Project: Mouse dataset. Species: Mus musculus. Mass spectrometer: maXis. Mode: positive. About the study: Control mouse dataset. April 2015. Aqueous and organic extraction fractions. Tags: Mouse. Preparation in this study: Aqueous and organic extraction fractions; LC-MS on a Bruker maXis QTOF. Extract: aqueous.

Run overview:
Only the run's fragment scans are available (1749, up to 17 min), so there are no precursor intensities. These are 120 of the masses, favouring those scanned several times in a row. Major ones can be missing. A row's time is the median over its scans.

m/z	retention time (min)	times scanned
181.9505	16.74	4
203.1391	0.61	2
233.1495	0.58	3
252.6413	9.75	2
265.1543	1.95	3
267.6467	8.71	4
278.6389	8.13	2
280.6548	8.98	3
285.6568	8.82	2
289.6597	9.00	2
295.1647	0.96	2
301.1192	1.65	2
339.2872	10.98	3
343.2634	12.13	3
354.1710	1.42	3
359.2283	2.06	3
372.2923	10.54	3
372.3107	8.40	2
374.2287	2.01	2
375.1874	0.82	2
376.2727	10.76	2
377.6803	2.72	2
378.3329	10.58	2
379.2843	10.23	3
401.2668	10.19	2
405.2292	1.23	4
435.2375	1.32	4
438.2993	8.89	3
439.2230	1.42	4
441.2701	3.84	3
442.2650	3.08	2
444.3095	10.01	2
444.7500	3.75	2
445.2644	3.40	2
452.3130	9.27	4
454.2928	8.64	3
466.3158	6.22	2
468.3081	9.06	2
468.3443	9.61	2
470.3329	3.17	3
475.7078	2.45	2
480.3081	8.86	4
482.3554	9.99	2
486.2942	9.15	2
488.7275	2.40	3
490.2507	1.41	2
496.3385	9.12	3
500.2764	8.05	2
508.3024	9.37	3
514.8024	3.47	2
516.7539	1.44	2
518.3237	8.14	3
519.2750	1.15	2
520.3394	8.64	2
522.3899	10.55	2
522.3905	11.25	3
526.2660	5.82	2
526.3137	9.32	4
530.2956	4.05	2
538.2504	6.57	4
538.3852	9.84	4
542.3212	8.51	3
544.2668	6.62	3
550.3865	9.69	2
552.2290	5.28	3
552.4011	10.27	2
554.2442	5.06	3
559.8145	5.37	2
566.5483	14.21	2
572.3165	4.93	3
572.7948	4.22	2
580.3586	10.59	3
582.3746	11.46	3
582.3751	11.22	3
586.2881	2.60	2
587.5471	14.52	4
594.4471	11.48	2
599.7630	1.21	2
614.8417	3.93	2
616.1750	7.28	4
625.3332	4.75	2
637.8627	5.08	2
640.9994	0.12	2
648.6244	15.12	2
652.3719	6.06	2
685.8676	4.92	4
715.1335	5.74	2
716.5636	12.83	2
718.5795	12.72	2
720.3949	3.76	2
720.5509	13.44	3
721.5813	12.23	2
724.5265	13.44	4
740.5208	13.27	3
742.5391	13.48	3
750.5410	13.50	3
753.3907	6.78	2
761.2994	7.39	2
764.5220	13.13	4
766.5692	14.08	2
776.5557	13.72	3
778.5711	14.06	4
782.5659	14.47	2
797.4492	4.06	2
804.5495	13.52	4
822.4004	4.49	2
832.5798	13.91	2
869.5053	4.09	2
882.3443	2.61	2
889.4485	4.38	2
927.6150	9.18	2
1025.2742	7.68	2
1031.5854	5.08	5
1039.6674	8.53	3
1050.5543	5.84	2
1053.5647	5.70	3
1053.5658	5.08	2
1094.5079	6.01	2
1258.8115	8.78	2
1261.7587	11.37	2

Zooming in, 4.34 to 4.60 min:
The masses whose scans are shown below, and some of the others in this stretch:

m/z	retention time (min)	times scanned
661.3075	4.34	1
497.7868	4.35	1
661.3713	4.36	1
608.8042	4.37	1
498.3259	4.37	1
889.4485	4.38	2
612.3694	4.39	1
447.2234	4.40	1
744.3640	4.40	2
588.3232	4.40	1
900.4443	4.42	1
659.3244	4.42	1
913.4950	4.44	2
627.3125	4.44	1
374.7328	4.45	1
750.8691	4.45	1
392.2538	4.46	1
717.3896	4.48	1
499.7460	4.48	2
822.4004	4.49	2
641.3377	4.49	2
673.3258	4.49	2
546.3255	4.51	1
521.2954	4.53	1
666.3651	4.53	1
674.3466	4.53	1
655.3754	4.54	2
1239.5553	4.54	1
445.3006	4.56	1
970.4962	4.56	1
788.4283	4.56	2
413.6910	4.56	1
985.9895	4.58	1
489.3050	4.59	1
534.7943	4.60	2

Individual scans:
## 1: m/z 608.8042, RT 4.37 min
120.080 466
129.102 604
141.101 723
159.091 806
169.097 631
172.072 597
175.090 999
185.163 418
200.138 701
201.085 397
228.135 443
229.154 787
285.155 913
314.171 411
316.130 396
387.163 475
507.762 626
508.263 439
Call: By mass alone: 159.091 C10H11N2+. Possible markers: 159.091 (tryptophan immonium).

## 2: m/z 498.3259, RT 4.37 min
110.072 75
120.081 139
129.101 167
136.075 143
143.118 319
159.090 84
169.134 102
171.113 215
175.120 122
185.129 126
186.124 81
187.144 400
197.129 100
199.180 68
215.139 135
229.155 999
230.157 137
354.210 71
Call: Not annotated.

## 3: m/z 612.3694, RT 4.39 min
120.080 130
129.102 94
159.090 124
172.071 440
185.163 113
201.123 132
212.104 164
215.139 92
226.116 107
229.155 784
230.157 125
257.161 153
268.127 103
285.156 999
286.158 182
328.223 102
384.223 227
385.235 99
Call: Likely formula C28H49N7O8 ([M+H]+, ion C28H50N7O8+). Confidence 0.89.
Assigned peaks: 172.071 = C6H10N3O3+; 201.123 = C9H17N2O3+; 215.139 = C10H19N2O3+; 229.155 = C11H21N2O3+; 257.161 = C11H21N4O3+; 285.156 = C12H21N4O4+; 384.223 = C17H30N5O5+

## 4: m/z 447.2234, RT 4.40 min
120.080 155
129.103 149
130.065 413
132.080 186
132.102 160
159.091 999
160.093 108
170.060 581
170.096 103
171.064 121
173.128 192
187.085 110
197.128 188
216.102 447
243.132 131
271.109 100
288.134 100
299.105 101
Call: Likely formula C22H30N4O6 ([M+H]+, ion C22H31N4O6+). Confidence 0.97.
Assigned peaks: 130.065 = C9H8N+; 132.080 = C9H10N+; 132.102 = C6H14NO2+; 159.091 = C10H11N2+; 170.060 = C11H8NO+; 170.096 = C12H12N+; 173.128 = C8H17N2O2+; 187.085 = C11H11N2O+; 197.128 = C10H17N2O2+; 216.102 = C13H14NO2+; 243.132 = C11H19N2O4+; 271.109 = C15H15N2O3+; 288.134 = C15H18N3O3+
Chance of each structure for C22H30N4O6 [M+H]+: CC(C)CC(NC(=O)C(CCC(=O)O)NC(=O)C(N)Cc1c[nH]c2ccccc12)C(=O)O: 13%; CCC(C)C(NC(=O)C(CCC(=O)O)NC(=O)C(N)Cc1c[nH]c2ccccc12)C(=O)O: 7%; other: 80%

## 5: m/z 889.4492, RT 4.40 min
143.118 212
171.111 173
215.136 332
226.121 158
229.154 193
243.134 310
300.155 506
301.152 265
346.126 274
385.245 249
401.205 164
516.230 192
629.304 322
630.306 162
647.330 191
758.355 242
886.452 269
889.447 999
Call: Not annotated.

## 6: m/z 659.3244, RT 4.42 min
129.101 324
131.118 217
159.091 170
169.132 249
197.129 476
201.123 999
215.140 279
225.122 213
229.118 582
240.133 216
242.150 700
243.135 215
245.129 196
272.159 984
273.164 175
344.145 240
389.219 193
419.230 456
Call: By mass alone: 159.091 C10H11N2+. Possible markers: 159.091 (tryptophan immonium).

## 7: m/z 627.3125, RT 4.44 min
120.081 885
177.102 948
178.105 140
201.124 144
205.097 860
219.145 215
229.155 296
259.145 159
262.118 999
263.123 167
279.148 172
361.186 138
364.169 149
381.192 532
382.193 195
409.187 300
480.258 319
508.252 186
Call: Ion formula probably C31H43N6O8+. Confidence 0.56.
Assigned peaks: 177.102 = C10H13N2O+; 201.124 = C9H17N2O3+; 205.097 = C11H13N2O2+; 219.145 = C8H19N4O3+; 229.155 = C11H21N2O3+; 259.145 = C15H19N2O2+; 262.118 = C13H16N3O3+; 279.148 = C18H19N2O+; 508.252 = C27H34N5O5+
Chance of each structure for C31H42N6O8 [M+H]+: CC(C)CC(NC(=O)C(Cc1ccccc1)NC(=O)CNC(=O)CNC(=O)C(N)Cc1ccc(O)cc1)C(=O)NC(C)C(=O)O: 10%; CC(C)CC(NC(=O)C(Cc1ccccc1)NC(=O)CNC(=O)CNC(=O)C(Cc1ccc(O)cc1)NC(=O)C(C)N)C(=O)O: 6%; CC(C)CC(NC(=O)C(Cc1ccccc1)NC(=O)CNC(=O)C(CCC(N)=O)NC(=O)C(N)Cc1ccc(O)cc1)C(=O)O: 3%; CCC(C)C(N)C(=O)NCC(=O)NC(Cc1ccccc1)C(=O)NCC(=O)NC(CO)C(=O)NC(Cc1ccccc1)C(=O)O: 3%; other: 78%

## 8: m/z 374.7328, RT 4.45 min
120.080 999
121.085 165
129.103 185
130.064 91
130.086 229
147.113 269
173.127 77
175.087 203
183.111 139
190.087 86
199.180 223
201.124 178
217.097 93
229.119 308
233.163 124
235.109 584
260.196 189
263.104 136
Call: No confident match or formula.

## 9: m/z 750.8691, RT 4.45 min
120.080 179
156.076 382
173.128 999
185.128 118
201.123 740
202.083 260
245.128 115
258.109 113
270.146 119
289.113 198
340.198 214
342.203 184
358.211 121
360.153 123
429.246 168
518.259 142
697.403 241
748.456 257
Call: Unassigned.

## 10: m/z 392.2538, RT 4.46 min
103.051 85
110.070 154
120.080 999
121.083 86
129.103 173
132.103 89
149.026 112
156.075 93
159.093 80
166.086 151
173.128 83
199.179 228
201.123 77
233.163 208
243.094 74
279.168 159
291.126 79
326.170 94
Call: Likely formula C21H33N3O4 ([M+H]+, ion C21H34N3O4+). Confidence 0.97.
Assigned peaks: 110.070 = C5H8N3+; 166.086 = C9H12NO2+; 173.128 = C8H17N2O2+; 199.179 = C11H23N2O+; 201.123 = C9H17N2O3+; 233.163 = C14H21N2O+; 279.168 = C15H23N2O3+
Chance of each structure for C21H33N3O4 [M+H]+: Leu-Phe-Leu, CC(C)CC(N)C(=O)NC(Cc1ccccc1)C(=O)NC(CC(C)C)C(=O)O: 10%; Leu-Leu-Phe, CC(C)CC(N)C(=O)NC(CC(C)C)C(=O)NC(Cc1ccccc1)C(=O)O: 5%; other: 85%

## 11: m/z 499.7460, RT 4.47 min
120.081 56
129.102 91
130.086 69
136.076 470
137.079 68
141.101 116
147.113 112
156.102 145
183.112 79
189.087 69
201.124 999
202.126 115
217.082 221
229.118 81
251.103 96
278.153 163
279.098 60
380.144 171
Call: By mass alone: 156.102 C8H14NO2+, 136.076 C8H10NO+. Possible markers: 136.076 (tyrosine immonium).

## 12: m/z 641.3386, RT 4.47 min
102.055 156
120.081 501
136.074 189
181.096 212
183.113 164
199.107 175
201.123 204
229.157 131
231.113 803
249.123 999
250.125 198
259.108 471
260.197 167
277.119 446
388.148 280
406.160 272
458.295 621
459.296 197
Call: By mass alone: 102.055 C4H8NO2+.

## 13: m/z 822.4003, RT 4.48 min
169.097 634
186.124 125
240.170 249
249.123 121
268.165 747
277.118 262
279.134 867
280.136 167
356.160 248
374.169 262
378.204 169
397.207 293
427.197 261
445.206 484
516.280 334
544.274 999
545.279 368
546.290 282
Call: Likely formula C41H55N7O11 ([M+H]+, ion C41H56N7O11+). Confidence 0.86. Class: Carboxylic acids and derivatives.
Assigned peaks: 169.097 = C8H13N2O2+; 186.124 = C8H16N3O2+; 240.170 = C12H22N3O2+; 249.123 = C13H17N2O3+; 268.165 = C13H22N3O3+

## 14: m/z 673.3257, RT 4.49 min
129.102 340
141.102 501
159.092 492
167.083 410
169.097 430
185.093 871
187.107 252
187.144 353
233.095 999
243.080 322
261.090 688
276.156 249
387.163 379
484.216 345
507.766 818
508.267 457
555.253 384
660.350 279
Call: No confident match or formula.

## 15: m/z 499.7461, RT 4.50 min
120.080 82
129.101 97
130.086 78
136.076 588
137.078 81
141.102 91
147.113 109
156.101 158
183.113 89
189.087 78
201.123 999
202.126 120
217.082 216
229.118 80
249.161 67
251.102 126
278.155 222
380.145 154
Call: By mass alone: 141.102 C7H13N2O+.

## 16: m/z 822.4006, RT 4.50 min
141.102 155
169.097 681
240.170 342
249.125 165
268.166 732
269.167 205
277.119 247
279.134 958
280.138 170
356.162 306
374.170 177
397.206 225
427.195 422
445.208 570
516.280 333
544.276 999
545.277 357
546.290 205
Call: Likely formula C41H55N7O11 ([M+H]+, ion C41H56N7O11+). Confidence 0.85. Class: Carboxylic acids and derivatives.
Assigned peaks: 141.102 = C7H13N2O+; 169.097 = C8H13N2O2+; 240.170 = C12H22N3O2+; 249.125 = C16H15N3+•; 268.166 = C13H22N3O3+

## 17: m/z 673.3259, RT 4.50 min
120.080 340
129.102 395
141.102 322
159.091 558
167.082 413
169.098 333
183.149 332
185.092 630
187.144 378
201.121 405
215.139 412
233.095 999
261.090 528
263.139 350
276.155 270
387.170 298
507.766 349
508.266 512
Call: By mass alone: 159.091 C10H11N2+. Possible markers: 159.091 (tryptophan immonium).

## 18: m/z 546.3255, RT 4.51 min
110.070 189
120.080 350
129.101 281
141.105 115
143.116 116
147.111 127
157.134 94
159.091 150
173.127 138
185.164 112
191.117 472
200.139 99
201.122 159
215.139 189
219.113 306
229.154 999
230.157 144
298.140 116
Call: Likely formula C28H43N5O6 ([M+H]+, ion C28H44N5O6+). Confidence 0.81. Class: Polypeptides.
Assigned peaks: 110.070 = C5H8N3+; 159.091 = C10H11N2+; 173.127 = C8H17N2O2+; 185.164 = C10H21N2O+; 191.117 = C11H15N2O+; 200.139 = C9H18N3O2+; 201.122 = C9H17N2O3+; 215.139 = C10H19N2O3+; 219.113 = C12H15N2O2+; 229.154 = C11H21N2O3+

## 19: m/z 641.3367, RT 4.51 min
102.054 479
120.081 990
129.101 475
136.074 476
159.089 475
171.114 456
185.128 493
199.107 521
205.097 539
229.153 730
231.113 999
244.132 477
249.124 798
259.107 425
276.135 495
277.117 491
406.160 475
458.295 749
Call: By mass alone: 102.054 C4H8NO2+.

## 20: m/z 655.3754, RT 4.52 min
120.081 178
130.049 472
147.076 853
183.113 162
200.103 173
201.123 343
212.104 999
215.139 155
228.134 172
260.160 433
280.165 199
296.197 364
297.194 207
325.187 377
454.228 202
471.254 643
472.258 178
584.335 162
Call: By mass alone: 147.076 C5H11N2O3+, 130.049 C5H8NO3+.

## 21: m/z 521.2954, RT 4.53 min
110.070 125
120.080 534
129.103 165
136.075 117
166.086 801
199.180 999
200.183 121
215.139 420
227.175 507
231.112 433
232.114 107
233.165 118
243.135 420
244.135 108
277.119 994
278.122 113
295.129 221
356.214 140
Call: Unassigned.

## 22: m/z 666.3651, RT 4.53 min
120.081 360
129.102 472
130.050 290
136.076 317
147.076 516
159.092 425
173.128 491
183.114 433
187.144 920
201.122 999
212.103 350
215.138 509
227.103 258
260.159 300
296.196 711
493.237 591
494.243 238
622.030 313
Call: By mass alone: 130.050 C5H8NO3+.

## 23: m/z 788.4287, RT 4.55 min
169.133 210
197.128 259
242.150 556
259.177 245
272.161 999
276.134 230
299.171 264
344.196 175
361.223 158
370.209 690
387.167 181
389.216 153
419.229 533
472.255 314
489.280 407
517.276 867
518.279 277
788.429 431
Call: Ion formula probably C37H58N9O10+. Confidence 0.53.
Assigned peaks: 169.133 = C9H17N2O+; 197.128 = C10H17N2O2+; 242.150 = C11H20N3O3+; 259.177 = C11H23N4O3+; 276.134 = C14H18N3O3+; 344.196 = C19H26N3O3+; 788.429 = C37H58N9O10+ precursor

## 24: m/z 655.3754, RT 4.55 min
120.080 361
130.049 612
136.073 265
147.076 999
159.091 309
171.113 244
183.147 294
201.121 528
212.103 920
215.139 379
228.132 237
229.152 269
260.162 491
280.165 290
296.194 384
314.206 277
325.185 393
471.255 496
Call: By mass alone: 159.091 C10H11N2+, 147.076 C5H11N2O3+, 130.049 C5H8NO3+. Possible markers: 159.091 (tryptophan immonium).

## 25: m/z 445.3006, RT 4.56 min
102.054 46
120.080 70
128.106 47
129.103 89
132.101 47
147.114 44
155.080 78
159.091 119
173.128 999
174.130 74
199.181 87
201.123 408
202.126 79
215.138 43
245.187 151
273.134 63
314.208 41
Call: Ion formula probably C21H41N4O6+. Confidence 0.52.
Assigned peaks: 102.054 = C4H8NO2+; 128.106 = C7H14NO+; 132.101 = C6H14NO2+; 159.091 = C10H11N2+; 173.128 = C8H17N2O2+; 199.181 = C11H23N2O+; 201.123 = C9H17N2O3+; 215.138 = C10H19N2O3+; 245.187 = C12H25N2O3+; 273.134 = C13H21O6+; 314.208 = C15H28N3O4+

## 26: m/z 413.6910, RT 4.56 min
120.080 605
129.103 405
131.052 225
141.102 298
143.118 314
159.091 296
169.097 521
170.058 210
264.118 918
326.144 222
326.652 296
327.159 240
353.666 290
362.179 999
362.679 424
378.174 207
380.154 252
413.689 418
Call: By mass alone: 159.091 C10H11N2+, 141.102 C7H13N2O+. Possible markers: 159.091 (tryptophan immonium).

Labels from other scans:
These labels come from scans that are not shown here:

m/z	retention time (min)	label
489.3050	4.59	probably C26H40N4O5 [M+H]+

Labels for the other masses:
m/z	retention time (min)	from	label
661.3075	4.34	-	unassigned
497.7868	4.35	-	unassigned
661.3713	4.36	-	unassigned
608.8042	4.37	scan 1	unassigned
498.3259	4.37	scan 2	unassigned
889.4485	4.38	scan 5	unassigned
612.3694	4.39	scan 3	probably C28H49N7O8 [M+H]+
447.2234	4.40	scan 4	probably C22H30N4O6 [M+H]+
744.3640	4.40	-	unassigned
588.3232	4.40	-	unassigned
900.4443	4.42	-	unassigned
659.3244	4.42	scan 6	unassigned
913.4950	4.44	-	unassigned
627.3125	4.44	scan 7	tentatively C31H43N6O8+
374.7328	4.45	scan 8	unassigned
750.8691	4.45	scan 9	unassigned
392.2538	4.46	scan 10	probably C21H33N3O4 [M+H]+
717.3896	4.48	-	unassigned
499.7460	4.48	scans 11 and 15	unassigned
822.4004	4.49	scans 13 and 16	probably C41H55N7O11 [M+H]+
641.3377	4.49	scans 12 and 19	unassigned
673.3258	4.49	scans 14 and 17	unassigned
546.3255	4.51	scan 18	probably C28H43N5O6 [M+H]+
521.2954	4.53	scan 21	unassigned
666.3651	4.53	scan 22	unassigned
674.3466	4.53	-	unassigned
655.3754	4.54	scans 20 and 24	unassigned
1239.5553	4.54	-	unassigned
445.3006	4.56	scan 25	tentatively C21H41N4O6+
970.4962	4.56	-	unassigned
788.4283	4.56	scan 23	tentatively C37H58N9O10+
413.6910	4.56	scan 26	unassigned
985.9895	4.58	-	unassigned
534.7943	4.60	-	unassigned